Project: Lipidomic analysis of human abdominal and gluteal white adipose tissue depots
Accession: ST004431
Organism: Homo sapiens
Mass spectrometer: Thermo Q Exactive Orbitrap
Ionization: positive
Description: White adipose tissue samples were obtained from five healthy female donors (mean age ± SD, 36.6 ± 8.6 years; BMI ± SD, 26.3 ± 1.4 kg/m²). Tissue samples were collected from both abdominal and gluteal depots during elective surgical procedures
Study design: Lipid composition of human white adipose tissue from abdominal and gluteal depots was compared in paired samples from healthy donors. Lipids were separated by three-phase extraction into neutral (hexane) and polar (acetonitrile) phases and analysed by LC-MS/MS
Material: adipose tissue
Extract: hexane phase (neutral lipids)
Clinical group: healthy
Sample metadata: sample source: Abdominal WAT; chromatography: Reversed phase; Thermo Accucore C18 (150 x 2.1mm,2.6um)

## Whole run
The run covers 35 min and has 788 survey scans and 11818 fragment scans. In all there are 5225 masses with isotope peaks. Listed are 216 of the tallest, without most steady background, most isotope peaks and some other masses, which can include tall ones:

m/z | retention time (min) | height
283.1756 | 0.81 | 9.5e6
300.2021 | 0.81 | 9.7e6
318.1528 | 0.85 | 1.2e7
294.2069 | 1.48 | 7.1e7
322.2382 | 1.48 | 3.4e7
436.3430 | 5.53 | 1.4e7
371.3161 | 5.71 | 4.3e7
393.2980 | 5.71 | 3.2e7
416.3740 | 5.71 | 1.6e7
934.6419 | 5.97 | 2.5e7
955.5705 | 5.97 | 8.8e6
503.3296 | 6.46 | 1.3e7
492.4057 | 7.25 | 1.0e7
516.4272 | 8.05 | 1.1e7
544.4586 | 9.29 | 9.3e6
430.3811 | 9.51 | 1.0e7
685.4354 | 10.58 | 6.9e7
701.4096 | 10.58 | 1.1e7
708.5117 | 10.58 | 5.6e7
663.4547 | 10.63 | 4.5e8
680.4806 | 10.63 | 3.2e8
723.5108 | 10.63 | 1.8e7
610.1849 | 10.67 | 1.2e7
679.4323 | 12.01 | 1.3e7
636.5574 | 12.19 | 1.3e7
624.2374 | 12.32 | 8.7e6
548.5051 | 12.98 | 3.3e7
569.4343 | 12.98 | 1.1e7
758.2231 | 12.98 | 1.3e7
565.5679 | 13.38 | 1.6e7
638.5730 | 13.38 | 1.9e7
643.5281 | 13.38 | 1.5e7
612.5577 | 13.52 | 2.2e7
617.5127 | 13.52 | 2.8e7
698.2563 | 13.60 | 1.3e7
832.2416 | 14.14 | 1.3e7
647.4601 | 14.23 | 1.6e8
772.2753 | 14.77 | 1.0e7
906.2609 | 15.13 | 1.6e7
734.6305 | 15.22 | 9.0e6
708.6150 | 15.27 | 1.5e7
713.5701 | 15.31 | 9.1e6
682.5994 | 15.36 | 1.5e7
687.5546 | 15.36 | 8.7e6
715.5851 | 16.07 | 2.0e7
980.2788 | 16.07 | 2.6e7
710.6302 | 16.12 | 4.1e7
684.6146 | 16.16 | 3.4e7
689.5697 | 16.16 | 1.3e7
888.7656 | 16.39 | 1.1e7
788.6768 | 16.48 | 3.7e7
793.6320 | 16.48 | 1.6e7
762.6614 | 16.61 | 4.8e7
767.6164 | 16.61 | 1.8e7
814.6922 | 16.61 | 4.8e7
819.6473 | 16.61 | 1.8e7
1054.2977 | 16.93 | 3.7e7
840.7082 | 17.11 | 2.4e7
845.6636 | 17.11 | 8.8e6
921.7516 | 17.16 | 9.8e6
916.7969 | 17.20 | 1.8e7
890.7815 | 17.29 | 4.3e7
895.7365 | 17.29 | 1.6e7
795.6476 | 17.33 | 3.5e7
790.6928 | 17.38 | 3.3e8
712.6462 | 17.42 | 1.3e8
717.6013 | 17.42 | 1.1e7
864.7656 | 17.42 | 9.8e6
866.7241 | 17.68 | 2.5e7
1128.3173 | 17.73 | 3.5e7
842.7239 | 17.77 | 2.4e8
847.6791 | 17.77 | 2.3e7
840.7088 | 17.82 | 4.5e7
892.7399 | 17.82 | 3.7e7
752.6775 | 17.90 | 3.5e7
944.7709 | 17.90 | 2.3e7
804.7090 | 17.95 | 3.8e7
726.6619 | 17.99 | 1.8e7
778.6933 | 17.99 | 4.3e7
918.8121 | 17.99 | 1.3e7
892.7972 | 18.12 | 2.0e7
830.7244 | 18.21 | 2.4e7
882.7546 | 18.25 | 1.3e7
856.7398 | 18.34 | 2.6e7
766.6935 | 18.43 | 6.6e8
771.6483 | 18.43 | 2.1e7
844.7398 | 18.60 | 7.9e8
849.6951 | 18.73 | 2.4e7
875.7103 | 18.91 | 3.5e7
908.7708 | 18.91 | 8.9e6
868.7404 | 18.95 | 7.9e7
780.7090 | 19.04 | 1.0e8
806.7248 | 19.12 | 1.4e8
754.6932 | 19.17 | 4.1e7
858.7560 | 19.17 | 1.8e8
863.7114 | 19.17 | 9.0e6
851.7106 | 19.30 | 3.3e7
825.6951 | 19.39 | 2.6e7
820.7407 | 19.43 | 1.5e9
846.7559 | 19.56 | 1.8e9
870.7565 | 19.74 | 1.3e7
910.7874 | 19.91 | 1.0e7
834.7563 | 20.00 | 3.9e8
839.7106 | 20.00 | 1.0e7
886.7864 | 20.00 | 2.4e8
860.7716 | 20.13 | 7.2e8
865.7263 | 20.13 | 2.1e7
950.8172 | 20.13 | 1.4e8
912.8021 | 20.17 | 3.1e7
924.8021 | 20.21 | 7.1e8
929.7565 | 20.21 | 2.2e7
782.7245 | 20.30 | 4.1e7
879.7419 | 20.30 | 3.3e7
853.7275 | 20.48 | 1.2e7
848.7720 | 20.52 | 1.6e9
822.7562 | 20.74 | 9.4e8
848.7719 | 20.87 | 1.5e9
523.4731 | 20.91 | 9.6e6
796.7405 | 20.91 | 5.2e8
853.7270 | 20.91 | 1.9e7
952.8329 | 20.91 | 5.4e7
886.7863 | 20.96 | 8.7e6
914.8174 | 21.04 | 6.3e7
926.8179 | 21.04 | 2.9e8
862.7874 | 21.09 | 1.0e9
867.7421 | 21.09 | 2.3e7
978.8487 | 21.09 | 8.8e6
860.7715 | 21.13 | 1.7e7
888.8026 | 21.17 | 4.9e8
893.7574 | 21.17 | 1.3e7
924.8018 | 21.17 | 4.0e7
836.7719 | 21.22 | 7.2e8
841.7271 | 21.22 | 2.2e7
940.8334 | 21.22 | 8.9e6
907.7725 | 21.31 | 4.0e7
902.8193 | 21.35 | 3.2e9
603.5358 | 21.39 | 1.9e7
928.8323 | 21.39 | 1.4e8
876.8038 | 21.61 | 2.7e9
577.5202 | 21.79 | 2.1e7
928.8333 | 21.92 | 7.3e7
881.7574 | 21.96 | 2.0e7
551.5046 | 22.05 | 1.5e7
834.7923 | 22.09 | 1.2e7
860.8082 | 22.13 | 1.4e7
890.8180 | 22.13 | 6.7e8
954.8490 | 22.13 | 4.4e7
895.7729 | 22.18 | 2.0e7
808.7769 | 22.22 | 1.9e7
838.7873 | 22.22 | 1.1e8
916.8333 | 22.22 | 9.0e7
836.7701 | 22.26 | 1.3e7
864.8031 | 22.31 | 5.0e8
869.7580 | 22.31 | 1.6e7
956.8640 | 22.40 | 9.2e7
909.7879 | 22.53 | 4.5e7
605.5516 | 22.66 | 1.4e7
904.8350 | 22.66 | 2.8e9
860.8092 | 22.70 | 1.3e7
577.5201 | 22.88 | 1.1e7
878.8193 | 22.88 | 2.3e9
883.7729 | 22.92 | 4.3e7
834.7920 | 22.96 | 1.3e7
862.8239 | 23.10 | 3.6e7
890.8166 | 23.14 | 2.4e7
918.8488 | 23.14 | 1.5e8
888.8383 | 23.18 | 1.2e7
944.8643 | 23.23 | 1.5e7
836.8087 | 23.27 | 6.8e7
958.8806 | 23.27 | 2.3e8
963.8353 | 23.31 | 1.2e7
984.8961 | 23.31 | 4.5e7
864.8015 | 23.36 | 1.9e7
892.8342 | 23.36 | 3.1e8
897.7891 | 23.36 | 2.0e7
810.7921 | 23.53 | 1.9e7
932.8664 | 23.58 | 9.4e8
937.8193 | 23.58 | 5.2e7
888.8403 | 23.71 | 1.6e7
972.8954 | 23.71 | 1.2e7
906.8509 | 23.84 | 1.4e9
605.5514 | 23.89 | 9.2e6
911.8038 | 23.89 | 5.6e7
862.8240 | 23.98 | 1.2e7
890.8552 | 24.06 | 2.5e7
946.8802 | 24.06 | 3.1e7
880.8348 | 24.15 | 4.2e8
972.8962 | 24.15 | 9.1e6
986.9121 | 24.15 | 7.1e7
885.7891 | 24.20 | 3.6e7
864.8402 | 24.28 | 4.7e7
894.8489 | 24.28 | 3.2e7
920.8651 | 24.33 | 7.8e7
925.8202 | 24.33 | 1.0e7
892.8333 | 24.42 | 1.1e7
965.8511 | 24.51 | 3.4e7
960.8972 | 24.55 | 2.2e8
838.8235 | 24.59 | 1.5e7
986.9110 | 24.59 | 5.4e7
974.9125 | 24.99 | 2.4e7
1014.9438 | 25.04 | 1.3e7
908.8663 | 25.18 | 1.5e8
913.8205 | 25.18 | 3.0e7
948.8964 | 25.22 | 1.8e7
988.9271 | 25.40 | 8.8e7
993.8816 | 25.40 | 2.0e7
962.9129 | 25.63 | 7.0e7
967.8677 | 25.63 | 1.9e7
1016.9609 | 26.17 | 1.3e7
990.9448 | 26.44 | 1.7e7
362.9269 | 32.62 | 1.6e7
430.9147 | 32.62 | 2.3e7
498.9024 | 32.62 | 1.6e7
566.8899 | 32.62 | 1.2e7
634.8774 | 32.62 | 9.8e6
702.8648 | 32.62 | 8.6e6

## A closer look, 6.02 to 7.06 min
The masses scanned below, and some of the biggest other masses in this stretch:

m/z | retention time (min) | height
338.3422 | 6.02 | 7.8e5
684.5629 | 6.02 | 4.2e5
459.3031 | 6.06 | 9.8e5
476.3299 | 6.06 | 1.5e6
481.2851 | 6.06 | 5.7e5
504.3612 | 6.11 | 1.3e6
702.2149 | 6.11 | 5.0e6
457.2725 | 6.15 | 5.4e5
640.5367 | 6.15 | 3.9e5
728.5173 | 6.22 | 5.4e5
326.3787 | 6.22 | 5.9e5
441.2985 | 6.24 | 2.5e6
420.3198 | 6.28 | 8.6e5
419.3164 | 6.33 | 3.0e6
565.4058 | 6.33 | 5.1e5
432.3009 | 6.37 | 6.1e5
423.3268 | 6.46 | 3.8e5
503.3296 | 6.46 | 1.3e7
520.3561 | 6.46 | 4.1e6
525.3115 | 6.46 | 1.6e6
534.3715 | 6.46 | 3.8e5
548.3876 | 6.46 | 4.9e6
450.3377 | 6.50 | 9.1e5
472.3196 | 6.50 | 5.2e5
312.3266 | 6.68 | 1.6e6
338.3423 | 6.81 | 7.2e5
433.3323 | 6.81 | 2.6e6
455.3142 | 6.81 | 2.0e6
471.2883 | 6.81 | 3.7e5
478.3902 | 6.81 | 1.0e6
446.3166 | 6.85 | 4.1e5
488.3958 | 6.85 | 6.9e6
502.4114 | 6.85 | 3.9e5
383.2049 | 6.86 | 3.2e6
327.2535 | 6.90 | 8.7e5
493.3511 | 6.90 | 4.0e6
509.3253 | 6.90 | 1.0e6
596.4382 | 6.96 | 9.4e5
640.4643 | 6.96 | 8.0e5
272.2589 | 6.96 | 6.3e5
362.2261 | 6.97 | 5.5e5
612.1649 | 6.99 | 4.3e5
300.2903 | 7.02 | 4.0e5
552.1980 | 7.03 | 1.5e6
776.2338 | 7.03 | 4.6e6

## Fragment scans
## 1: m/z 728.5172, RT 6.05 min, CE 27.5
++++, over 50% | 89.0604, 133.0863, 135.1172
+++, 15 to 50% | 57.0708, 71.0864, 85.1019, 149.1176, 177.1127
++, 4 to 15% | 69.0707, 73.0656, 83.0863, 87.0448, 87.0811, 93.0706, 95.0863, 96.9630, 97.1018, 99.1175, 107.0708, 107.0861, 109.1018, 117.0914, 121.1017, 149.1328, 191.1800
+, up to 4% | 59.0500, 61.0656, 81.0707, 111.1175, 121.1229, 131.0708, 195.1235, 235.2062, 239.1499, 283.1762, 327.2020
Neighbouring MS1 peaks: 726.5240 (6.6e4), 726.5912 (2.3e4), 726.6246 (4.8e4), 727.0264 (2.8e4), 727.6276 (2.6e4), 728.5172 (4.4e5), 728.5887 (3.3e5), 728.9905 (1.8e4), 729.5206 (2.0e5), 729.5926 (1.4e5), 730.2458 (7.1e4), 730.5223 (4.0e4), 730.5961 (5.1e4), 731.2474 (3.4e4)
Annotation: Tentative composition C36H74NO13+. The call may need more than this one scan. (p = 0.81).
Candidates for C36H70O13 [M+NH4]+, with the chance of each:
  0.12 CCCCCCCCCC(=O)OCCOCCOCCOCCOCCOCCOCCOCCOCCOCCOC(=O)CCCCC
  0.08 CCCCC(CC)C(=O)OCCOCCOCCOCCOCCOCCOCCOCCOCCOCCOC(=O)C(CC)CCCC
  0.04 CCCCCCCC(=O)OCCOCCOCCOCCOCCOCCOCCOCCOCCOCCOC(=O)C(CC)CCCC
  0.76 none of these
Peak formulas, by exact mass:
  m/z 57.0708 C4H9+
  m/z 69.0707 C5H9+
  m/z 71.0864 C5H11+
  m/z 73.0656 C4H9O+
  m/z 83.0863 C6H11+
  m/z 85.1019 C6H13+
  m/z 87.0448 C4H7O2+
  m/z 87.0811 C5H11O+
  m/z 89.0604 C4H9O2+
  m/z 93.0706 C7H9+
  m/z 95.0863 C7H11+
  m/z 97.1018 C7H13+
  m/z 99.1175 C7H15+
  m/z 107.0708 C4H11O3+
  m/z 107.0861 C8H11+
  m/z 109.1018 C8H13+
  m/z 117.0914 C6H13O2+
  m/z 133.0863 C6H13O3+
  m/z 177.1127 C8H17O4+
  m/z 191.1800 C14H23+

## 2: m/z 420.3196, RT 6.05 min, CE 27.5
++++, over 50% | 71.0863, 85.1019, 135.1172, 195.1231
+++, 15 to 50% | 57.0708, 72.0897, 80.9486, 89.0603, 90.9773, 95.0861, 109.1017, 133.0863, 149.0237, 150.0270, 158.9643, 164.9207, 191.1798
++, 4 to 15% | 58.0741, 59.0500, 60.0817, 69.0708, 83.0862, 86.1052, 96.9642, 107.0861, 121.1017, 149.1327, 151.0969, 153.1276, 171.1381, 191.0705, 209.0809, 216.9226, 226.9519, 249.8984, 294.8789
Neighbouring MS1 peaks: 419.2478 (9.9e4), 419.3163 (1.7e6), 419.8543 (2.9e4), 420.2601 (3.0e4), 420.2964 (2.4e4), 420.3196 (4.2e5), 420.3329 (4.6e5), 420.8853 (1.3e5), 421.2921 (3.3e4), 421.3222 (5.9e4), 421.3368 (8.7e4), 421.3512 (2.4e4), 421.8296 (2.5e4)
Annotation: Tentatively Diisononyl phthalate, CC(C)CCCCCCOC(=O)c1ccccc1C(=O)OCCCCCCC(C)C or a related isomer (C26H42O4, [M+H]+). What was isolated is the M+1 isotope of that ion. (p = 0.52) The spectrum may be mixed.

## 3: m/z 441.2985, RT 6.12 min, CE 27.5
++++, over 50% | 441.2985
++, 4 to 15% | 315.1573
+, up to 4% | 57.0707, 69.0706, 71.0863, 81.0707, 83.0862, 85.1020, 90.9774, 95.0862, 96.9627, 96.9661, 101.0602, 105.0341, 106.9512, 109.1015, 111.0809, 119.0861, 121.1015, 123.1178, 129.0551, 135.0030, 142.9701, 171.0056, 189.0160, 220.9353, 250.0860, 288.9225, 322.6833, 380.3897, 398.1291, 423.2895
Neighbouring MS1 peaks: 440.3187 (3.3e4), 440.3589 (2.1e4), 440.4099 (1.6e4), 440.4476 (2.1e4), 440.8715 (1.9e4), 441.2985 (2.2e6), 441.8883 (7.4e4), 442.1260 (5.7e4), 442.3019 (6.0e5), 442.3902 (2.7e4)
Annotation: Likely Diisononyl phthalate, CC(C)CCCCCCOC(=O)c1ccccc1C(=O)OCCCCCCC(C)C or a close isomer (C26H42O4, [M+Na]+). (p = 0.79).
Peak formulas, by exact mass:
  m/z 57.0707 C4H9+
  m/z 69.0706 C5H9+
  m/z 71.0863 C5H11+
  m/z 81.0707 C6H9+
  m/z 83.0862 C6H11+
  m/z 85.1020 C6H13+
  m/z 95.0862 C7H11+
  m/z 101.0602 C5H9O2+
  m/z 109.1015 C8H13+
  m/z 111.0809 C7H11O+
  m/z 119.0861 C9H11+
  m/z 129.0551 C6H9O3+
  m/z 189.0160 C8H6NaO4+
  m/z 315.1573 C17H24NaO4+
  m/z 423.2895 C26H40NaO3+ loss of H2O
  m/z 441.2985 C26H42NaO4+ precursor

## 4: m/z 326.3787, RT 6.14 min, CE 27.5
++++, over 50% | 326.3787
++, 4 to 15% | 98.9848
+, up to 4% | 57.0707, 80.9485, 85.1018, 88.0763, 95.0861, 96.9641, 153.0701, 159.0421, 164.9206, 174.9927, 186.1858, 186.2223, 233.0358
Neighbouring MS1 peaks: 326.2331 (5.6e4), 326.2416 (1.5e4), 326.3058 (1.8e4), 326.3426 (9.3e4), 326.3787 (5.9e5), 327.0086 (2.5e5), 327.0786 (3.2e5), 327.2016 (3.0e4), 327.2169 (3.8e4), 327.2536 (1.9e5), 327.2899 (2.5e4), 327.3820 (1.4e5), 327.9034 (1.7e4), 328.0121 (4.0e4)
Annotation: Tentative composition C22H48N+.

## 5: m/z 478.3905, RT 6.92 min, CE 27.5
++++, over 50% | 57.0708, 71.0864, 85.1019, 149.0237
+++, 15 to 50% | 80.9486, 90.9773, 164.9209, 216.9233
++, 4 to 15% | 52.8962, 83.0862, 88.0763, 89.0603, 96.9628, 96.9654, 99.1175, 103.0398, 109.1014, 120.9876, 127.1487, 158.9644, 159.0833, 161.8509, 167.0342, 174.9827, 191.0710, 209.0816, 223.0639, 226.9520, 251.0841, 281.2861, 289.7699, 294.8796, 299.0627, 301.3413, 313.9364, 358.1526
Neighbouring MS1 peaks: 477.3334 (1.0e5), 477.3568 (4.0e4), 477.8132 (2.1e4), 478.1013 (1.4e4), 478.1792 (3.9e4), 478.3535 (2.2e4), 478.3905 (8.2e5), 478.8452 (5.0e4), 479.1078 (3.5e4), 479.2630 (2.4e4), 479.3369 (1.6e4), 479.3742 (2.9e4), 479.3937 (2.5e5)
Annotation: Tentative composition C29H52NO4+. (p = 0.72).
Candidates for C29H48O4 [M+NH4]+, with the chance of each:
  0.12 1-O-decyl 2-O-undecyl benzene-1,2-dicarboxylate, CCCCCCCCCCCOC(=O)c1ccccc1C(=O)OCCCCCCCCCC
  0.03 2-O-octadecyl 1-O-propyl benzene-1,2-dicarboxylate, CCCCCCCCCCCCCCCCCCOC(=O)c1ccccc1C(=O)OCCC
  0.85 none of these
Peak formulas, by exact mass:
  m/z 57.0708 C4H9+
  m/z 71.0864 C5H11+
  m/z 83.0862 C6H11+
  m/z 85.1019 C6H13+
  m/z 99.1175 C7H15+
  m/z 103.0398 C4H7O3+
  m/z 109.1014 C8H13+
  m/z 127.1487 C9H19+
  m/z 149.0237 C8H5O3+
  m/z 167.0342 C8H7O4+
  m/z 191.0710 C11H11O3+
  m/z 209.0816 C11H13O4+
  m/z 281.2861 C19H37O+

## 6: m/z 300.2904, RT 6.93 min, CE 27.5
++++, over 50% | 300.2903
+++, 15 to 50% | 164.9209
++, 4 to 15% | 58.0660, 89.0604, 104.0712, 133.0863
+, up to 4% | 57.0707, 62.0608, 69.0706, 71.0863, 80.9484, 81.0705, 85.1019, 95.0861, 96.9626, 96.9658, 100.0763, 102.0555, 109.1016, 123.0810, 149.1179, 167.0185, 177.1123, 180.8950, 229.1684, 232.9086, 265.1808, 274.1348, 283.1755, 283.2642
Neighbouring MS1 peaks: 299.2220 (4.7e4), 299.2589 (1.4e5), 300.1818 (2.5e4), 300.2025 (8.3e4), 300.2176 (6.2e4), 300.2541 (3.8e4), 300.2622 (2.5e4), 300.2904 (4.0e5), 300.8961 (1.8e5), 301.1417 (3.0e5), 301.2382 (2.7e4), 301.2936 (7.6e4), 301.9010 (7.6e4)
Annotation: The ion is C18H38NO2+.

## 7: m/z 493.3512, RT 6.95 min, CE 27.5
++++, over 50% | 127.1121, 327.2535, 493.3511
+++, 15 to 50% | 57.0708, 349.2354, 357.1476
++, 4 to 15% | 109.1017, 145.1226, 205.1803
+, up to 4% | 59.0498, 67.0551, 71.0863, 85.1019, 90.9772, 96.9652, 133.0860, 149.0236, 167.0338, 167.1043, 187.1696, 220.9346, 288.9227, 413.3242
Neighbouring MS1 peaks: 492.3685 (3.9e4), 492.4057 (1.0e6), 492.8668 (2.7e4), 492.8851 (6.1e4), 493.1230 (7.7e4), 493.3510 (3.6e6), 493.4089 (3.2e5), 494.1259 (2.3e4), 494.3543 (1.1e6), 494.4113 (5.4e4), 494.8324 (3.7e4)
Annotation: Tentative composition C27H50NaO6+.
Peak formulas, by exact mass:
  m/z 57.0708 C4H9+
  m/z 109.1017 C8H13+
  m/z 127.1121 C8H15O+
  m/z 145.1226 C8H17O2+
  m/z 205.1803 C11H25O3+
  m/z 327.2535 C19H35O4+
  m/z 349.2354 C19H34NaO4+
  m/z 493.3511 C27H50NaO6+ precursor

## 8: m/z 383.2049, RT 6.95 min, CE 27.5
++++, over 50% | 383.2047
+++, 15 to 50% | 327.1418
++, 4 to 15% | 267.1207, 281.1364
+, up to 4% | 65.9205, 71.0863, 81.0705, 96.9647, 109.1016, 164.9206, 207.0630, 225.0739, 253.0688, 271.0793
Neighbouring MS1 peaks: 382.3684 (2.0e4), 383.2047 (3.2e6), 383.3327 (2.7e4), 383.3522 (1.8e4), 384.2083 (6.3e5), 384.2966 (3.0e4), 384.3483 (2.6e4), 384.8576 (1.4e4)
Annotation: [M+Na]+ of C18H32O7, probably Tributyl citrate, CCCCOC(=O)CC(O)(CC(=O)OCCCC)C(=O)OCCCC. (p = 0.88).
Candidates for C18H32O7 [M+Na]+, with the chance of each:
  0.88 Tributyl citrate, CCCCOC(=O)CC(O)(CC(=O)OCCCC)C(=O)OCCCC
  0.06 tris(2-methylpropyl) 2-hydroxypropane-1,2,3-tricarboxylate, CC(C)COC(=O)CC(O)(CC(=O)OCC(C)C)C(=O)OCC(C)C
  0.06 none of these
Peak formulas, by exact mass:
  m/z 71.0863 C5H11+
  m/z 81.0705 C6H9+
  m/z 109.1016 C8H13+
  m/z 207.0630 C9H12NaO4+
  m/z 225.0739 C9H14NaO5+
  m/z 267.1207 C12H20NaO5+
  m/z 281.1364 C13H22NaO5+
  m/z 327.1418 C14H24NaO7+ loss of C4H8
  m/z 383.2047 C18H32NaO7+ precursor

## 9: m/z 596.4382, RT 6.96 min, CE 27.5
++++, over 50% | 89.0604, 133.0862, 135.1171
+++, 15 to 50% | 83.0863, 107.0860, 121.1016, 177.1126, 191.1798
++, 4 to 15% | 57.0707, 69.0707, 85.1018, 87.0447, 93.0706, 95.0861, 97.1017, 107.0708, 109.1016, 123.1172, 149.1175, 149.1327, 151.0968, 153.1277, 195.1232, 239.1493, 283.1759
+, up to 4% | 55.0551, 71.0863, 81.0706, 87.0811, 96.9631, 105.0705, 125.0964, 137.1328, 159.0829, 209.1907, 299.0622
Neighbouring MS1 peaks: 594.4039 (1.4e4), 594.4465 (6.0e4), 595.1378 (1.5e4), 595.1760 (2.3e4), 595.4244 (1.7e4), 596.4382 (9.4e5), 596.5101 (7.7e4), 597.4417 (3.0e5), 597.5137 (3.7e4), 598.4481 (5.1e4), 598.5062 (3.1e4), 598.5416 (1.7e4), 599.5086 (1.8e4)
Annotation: Tentative composition C30H62NO10+. (p = 0.52).
Peak formulas, by exact mass:
  m/z 57.0707 C4H9+
  m/z 69.0707 C5H9+
  m/z 83.0863 C6H11+
  m/z 85.1018 C6H13+
  m/z 87.0447 C4H7O2+
  m/z 89.0604 C4H9O2+
  m/z 93.0706 C7H9+
  m/z 95.0861 C7H11+
  m/z 97.1017 C7H13+
  m/z 107.0708 C4H11O3+
  m/z 107.0860 C8H11+
  m/z 109.1016 C8H13+
  m/z 133.0862 C6H13O3+
  m/z 151.0968 C6H15O4+
  m/z 153.1277 C10H17O+
  m/z 177.1126 C8H17O4+
  m/z 191.1798 C14H23+
  m/z 195.1232 C8H19O5+
  m/z 239.1493 C10H23O6+
  m/z 283.1759 C12H27O7+

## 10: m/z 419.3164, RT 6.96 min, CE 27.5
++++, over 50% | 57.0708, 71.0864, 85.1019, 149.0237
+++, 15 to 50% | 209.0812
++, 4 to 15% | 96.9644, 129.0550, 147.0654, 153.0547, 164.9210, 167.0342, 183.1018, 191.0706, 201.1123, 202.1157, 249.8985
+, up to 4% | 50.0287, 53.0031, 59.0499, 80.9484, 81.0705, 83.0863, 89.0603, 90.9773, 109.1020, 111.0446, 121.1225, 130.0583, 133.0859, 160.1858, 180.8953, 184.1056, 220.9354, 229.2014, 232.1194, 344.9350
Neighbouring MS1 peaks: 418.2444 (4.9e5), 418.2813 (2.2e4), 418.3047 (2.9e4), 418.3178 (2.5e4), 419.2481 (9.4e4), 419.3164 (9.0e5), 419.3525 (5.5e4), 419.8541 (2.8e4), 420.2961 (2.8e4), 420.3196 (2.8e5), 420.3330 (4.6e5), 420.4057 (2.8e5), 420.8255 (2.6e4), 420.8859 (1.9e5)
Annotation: This mass peaks at the same time as that of scan 3, and together they fit one molecule, C26H42O4, as [M+Na]+ there and [M+H]+ here. Without that clue: Formula candidates: C26H43O4+, score 0.84. If right, neutral C26H42O4, [M+H]+. Under C26H43O4+: assigned product ions: 209.0812 C11H13O4+, 201.1123 C10H17O4+, 191.0706 C11H11O3+, 183.1018 C10H15O3+, 167.0342 C8H7O4+, 153.0547 C8H9O3+, 149.0237 C8H5O3+, 147.0654 C6H11O4+, 129.0550 C6H9O3+, 85.1019 C6H13+, 71.0864 C5H11+, 57.0708 C4H9+.

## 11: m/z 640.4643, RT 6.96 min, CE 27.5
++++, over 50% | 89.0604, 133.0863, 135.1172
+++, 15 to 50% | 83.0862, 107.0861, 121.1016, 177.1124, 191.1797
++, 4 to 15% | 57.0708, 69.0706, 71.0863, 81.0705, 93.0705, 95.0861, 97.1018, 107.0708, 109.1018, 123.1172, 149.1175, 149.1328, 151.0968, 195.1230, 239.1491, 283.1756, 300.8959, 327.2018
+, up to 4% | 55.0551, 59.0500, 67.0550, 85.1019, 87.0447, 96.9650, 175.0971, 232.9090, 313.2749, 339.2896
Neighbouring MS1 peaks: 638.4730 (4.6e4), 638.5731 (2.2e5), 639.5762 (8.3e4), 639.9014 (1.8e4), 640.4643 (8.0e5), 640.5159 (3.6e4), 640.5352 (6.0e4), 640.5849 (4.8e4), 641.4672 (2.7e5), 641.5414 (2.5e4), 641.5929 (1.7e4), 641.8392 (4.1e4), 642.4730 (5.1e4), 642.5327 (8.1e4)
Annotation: Tentative composition C32H66NO11+. The call may need more than this one scan. (p = 0.79).
Peak formulas, by exact mass:
  m/z 57.0708 C4H9+
  m/z 69.0706 C5H9+
  m/z 71.0863 C5H11+
  m/z 81.0705 C6H9+
  m/z 83.0862 C6H11+
  m/z 89.0604 C4H9O2+
  m/z 93.0705 C7H9+
  m/z 95.0861 C7H11+
  m/z 97.1018 C7H13+
  m/z 107.0708 C4H11O3+
  m/z 107.0861 C8H11+
  m/z 109.1018 C8H13+
  m/z 133.0863 C6H13O3+
  m/z 151.0968 C6H15O4+
  m/z 177.1124 C8H17O4+
  m/z 191.1797 C14H23+
  m/z 195.1230 C8H19O5+
  m/z 239.1491 C10H23O6+
  m/z 283.1756 C12H27O7+
  m/z 327.2018 C14H31O8+

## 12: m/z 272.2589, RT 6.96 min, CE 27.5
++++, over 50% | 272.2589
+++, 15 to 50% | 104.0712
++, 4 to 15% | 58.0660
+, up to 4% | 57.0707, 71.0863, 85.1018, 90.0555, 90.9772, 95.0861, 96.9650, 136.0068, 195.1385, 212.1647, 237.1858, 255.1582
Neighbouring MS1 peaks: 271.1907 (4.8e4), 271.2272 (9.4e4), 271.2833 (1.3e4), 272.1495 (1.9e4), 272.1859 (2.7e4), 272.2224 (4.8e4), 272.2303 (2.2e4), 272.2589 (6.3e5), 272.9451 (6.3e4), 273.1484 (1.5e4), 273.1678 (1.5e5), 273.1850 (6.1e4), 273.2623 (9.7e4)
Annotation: Likely 2-(Dodecyldimethylammonio)acetate, CCCCCCCCCCCC[N+](C)(C)CC(=O)[O-] or a close isomer (C16H33NO2, [M+H]+). (p = 0.70).
Peak formulas, by exact mass:
  m/z 57.0707 C4H9+
  m/z 58.0660 C3H8N+
  m/z 71.0863 C5H11+
  m/z 85.1018 C6H13+
  m/z 90.0555 C3H8NO2+
  m/z 95.0861 C7H11+
  m/z 104.0712 C4H10NO2+
  m/z 272.2589 C16H34NO2+ precursor

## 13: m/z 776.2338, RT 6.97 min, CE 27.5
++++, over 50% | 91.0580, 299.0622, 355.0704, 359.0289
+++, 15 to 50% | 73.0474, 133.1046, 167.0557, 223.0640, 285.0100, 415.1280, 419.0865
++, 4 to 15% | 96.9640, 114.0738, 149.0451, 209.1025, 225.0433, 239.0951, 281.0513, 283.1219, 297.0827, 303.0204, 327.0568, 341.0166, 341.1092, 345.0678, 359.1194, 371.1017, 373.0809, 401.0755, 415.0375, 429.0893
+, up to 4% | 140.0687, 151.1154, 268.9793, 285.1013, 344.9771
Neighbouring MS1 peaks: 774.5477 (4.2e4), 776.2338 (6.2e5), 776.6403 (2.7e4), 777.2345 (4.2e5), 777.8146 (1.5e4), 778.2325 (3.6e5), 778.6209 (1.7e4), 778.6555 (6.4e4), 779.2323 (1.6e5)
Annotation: Likely siloxane background ion. (p = 0.95)

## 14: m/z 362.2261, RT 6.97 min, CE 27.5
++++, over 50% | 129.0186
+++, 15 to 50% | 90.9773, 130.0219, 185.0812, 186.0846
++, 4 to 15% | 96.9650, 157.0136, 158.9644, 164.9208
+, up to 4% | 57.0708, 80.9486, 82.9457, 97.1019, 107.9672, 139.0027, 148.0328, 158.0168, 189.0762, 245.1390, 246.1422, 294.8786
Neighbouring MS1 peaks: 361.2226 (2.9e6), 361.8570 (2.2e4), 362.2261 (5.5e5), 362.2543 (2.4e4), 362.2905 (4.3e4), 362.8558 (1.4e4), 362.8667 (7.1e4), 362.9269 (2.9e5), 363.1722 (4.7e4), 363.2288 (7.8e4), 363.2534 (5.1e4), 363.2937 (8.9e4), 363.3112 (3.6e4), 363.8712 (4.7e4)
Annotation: [M+H]+ of C18H32O7, probably Tributyl citrate, CCCCOC(=O)CC(O)(CC(=O)OCCCC)C(=O)OCCCC. What was isolated is the M+1 isotope of that ion. (p = 0.77)

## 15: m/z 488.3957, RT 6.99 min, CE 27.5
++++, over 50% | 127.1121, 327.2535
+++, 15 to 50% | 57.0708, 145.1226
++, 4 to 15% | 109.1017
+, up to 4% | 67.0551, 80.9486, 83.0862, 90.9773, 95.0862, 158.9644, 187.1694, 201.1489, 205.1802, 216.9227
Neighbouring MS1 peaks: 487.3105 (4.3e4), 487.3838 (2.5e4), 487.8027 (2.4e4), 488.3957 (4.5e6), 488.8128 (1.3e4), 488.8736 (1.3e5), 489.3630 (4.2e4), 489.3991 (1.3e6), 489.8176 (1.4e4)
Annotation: Appears at about the same time as scan 7, and the two masses fit one molecule, C27H50O6, as [M+Na]+ there and [M+NH4]+ here. So this ion is probably C27H54NO6+.
Peak formulas, by exact mass:
  m/z 57.0708 C4H9+
  m/z 109.1017 C8H13+
  m/z 127.1121 C8H15O+
  m/z 145.1226 C8H17O2+
  m/z 327.2535 C19H35O4+

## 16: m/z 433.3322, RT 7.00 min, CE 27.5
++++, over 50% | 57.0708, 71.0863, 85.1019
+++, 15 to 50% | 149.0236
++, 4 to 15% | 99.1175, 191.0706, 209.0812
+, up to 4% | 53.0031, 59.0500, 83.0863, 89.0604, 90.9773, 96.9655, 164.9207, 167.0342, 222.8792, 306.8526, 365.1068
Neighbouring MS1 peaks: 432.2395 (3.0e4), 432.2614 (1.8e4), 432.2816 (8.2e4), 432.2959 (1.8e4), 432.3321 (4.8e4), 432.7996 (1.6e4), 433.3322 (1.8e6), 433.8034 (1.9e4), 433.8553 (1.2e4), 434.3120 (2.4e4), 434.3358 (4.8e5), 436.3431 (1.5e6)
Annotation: Ion C27H45O4+, likely [M+H]+ of C27H44O4; structure open. (p = 0.91).
Candidates for C27H44O4 [M+H]+, with the chance of each:
  0.14 CC(C)CCCCCCCOC(=O)c1ccccc1C(=O)OCCCCCCC(C)C
  0.09 2-O-decyl 1-O-nonyl benzene-1,2-dicarboxylate, CCCCCCCCCCOC(=O)c1ccccc1C(=O)OCCCCCCCCC
  0.77 none of these
Peak formulas, by exact mass:
  m/z 57.0708 C4H9+
  m/z 71.0863 C5H11+
  m/z 85.1019 C6H13+
  m/z 99.1175 C7H15+
  m/z 149.0236 C8H5O3+
  m/z 191.0706 C11H11O3+
  m/z 209.0812 C11H13O4+

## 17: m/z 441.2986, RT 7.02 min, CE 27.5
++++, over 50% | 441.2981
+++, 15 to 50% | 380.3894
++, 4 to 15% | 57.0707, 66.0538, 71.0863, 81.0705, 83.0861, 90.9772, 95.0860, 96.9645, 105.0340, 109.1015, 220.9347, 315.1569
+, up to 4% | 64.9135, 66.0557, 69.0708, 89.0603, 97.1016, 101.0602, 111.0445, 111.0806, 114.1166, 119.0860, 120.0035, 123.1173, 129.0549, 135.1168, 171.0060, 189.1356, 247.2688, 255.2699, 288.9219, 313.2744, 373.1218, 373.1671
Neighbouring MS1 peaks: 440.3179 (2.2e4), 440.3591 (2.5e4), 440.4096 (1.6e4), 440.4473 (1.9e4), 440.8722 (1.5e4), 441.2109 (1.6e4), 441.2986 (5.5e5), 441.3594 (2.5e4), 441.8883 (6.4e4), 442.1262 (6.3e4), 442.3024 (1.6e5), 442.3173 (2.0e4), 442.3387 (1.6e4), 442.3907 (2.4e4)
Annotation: The ion is C26H42NaO4+.

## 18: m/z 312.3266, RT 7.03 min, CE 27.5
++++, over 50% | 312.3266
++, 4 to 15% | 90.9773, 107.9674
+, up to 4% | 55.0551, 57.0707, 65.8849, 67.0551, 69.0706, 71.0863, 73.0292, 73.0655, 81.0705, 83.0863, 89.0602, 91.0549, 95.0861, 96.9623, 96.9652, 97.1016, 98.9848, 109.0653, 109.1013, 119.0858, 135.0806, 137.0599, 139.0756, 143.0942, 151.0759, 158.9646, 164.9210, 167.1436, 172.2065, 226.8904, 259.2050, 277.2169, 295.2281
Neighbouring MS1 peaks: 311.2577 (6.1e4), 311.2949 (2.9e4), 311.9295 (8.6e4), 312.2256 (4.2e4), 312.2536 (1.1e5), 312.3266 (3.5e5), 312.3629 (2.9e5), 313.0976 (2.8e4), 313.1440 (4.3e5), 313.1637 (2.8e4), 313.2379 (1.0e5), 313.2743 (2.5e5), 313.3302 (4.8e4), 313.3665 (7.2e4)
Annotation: Tentative composition C20H42NO+. The call may need more than this one scan. The spectrum may be mixed.

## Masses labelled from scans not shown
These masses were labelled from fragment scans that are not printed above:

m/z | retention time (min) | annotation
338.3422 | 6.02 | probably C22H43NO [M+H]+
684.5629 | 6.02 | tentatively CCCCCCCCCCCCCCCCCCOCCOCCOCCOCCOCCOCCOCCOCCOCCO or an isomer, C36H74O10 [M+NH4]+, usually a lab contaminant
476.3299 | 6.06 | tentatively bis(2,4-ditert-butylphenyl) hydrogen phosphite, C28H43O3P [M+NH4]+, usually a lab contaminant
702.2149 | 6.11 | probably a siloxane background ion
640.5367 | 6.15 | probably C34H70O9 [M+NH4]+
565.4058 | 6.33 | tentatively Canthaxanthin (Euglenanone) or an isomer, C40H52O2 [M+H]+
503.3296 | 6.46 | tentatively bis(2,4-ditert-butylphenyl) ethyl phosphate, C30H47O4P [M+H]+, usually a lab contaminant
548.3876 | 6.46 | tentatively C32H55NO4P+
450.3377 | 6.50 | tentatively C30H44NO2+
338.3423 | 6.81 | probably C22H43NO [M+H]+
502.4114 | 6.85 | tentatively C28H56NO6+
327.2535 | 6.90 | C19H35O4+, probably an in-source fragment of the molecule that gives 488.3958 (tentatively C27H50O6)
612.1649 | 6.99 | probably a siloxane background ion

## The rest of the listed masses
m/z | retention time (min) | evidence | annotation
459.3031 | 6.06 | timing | probably [M+H]+ of the molecule that gives 476.3299 (C28H43O3P), usually a lab contaminant
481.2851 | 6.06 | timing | probably [M+Na]+ of the molecule that gives 476.3299 (C28H43O3P), usually a lab contaminant
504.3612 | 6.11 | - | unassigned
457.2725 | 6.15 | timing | probably [M+K]+ of the molecule that gives 441.2985 (likely Diisononyl phthalate or an isomer), usually a lab contaminant
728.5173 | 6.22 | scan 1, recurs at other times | tentatively C36H74NO13+ (perhaps background, or a peak's tail)
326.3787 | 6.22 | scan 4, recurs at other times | tentatively C22H48N+ (perhaps background, or a peak's tail)
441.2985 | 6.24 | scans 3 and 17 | likely Diisononyl phthalate or an isomer, C26H42O4 [M+Na]+, usually a lab contaminant
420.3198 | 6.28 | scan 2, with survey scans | probably an isotope peak of 419.3164
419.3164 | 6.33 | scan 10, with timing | probably [M+H]+ of the molecule that gives 441.2985 (likely Diisononyl phthalate or an isomer), usually a lab contaminant
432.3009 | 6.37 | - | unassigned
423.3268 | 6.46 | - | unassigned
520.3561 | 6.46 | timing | probably [M+NH4]+ of the molecule that gives 503.3296 (tentatively bis(2,4-ditert-butylphenyl) ethyl phosphate), usually a lab contaminant
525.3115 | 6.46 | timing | probably [M+Na]+ of the molecule that gives 503.3296 (tentatively bis(2,4-ditert-butylphenyl) ethyl phosphate), usually a lab contaminant
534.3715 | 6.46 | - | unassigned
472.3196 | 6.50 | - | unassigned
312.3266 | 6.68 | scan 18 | tentatively C20H42NO+ (the spectrum may be mixed)
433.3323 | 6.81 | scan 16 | probably C27H44O4 [M+H]+
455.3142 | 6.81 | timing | probably [M+Na]+ of the molecule that gives 433.3323 (C27H44O4)
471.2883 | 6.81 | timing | probably [M+K]+ of the molecule that gives 433.3323 (C27H44O4)
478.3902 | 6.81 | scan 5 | tentatively C29H52NO4+
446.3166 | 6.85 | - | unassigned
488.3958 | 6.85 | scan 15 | tentatively C27H54NO6+, which with 493.3511, 509.3253 and 327.2535 fits [M+NH4]+ of C27H50O6
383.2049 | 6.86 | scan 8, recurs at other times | likely Tributyl citrate, C18H32O7 [M+Na]+, usually a lab contaminant (perhaps background, or a peak's tail)
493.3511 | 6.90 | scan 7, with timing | probably [M+Na]+ of the molecule that gives 488.3958 (tentatively C27H50O6)
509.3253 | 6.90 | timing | probably [M+K]+ of the molecule that gives 488.3958 (tentatively C27H50O6)
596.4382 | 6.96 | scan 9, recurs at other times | tentatively C30H62NO10+ (perhaps background, or a peak's tail)
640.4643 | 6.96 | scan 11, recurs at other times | tentatively C32H66NO11+ (perhaps background, or a peak's tail)
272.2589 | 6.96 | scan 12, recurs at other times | likely 2-(Dodecyldimethylammonio)acetate or an isomer, C16H33NO2 [M+H]+, usually a lab contaminant (perhaps background, or a peak's tail)
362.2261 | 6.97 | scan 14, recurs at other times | perhaps an isotope peak of C18H33O7+ (perhaps background, or a peak's tail)
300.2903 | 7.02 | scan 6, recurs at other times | probably C18H38NO2+ (perhaps background, or a peak's tail)
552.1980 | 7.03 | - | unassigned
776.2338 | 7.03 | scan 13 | probably a siloxane background ion

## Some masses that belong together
- At 6.06 min, 3 masses probably come from one molecule, tentatively bis(2,4-ditert-butylphenyl) hydrogen phosphite (C28H43O3P), usually a lab contaminant: 476.3299 [M+NH4]+, 459.3031 [M+H]+ and 481.2851 [M+Na]+.
- At 6.24 min, 3 masses probably come from one molecule, likely Diisononyl phthalate or an isomer (C26H42O4), usually a lab contaminant: 441.2985 [M+Na]+, 419.3164 [M+H]+ and 457.2725 [M+K]+.
- At 6.46 min, 3 masses probably come from one molecule, tentatively bis(2,4-ditert-butylphenyl) ethyl phosphate (C30H47O4P), usually a lab contaminant: 503.3296 [M+H]+, 525.3115 [M+Na]+ and 520.3561 [M+NH4]+.
- At 6.81 min, 3 masses probably come from one molecule, C27H44O4: 433.3323 [M+H]+, 455.3142 [M+Na]+ and 471.2883 [M+K]+.
- At 6.85 min, 4 masses probably come from one molecule, C27H50O6: 488.3958 [M+NH4]+, 493.3511 [M+Na]+, 509.3253 [M+K]+ and 327.2535 fragment.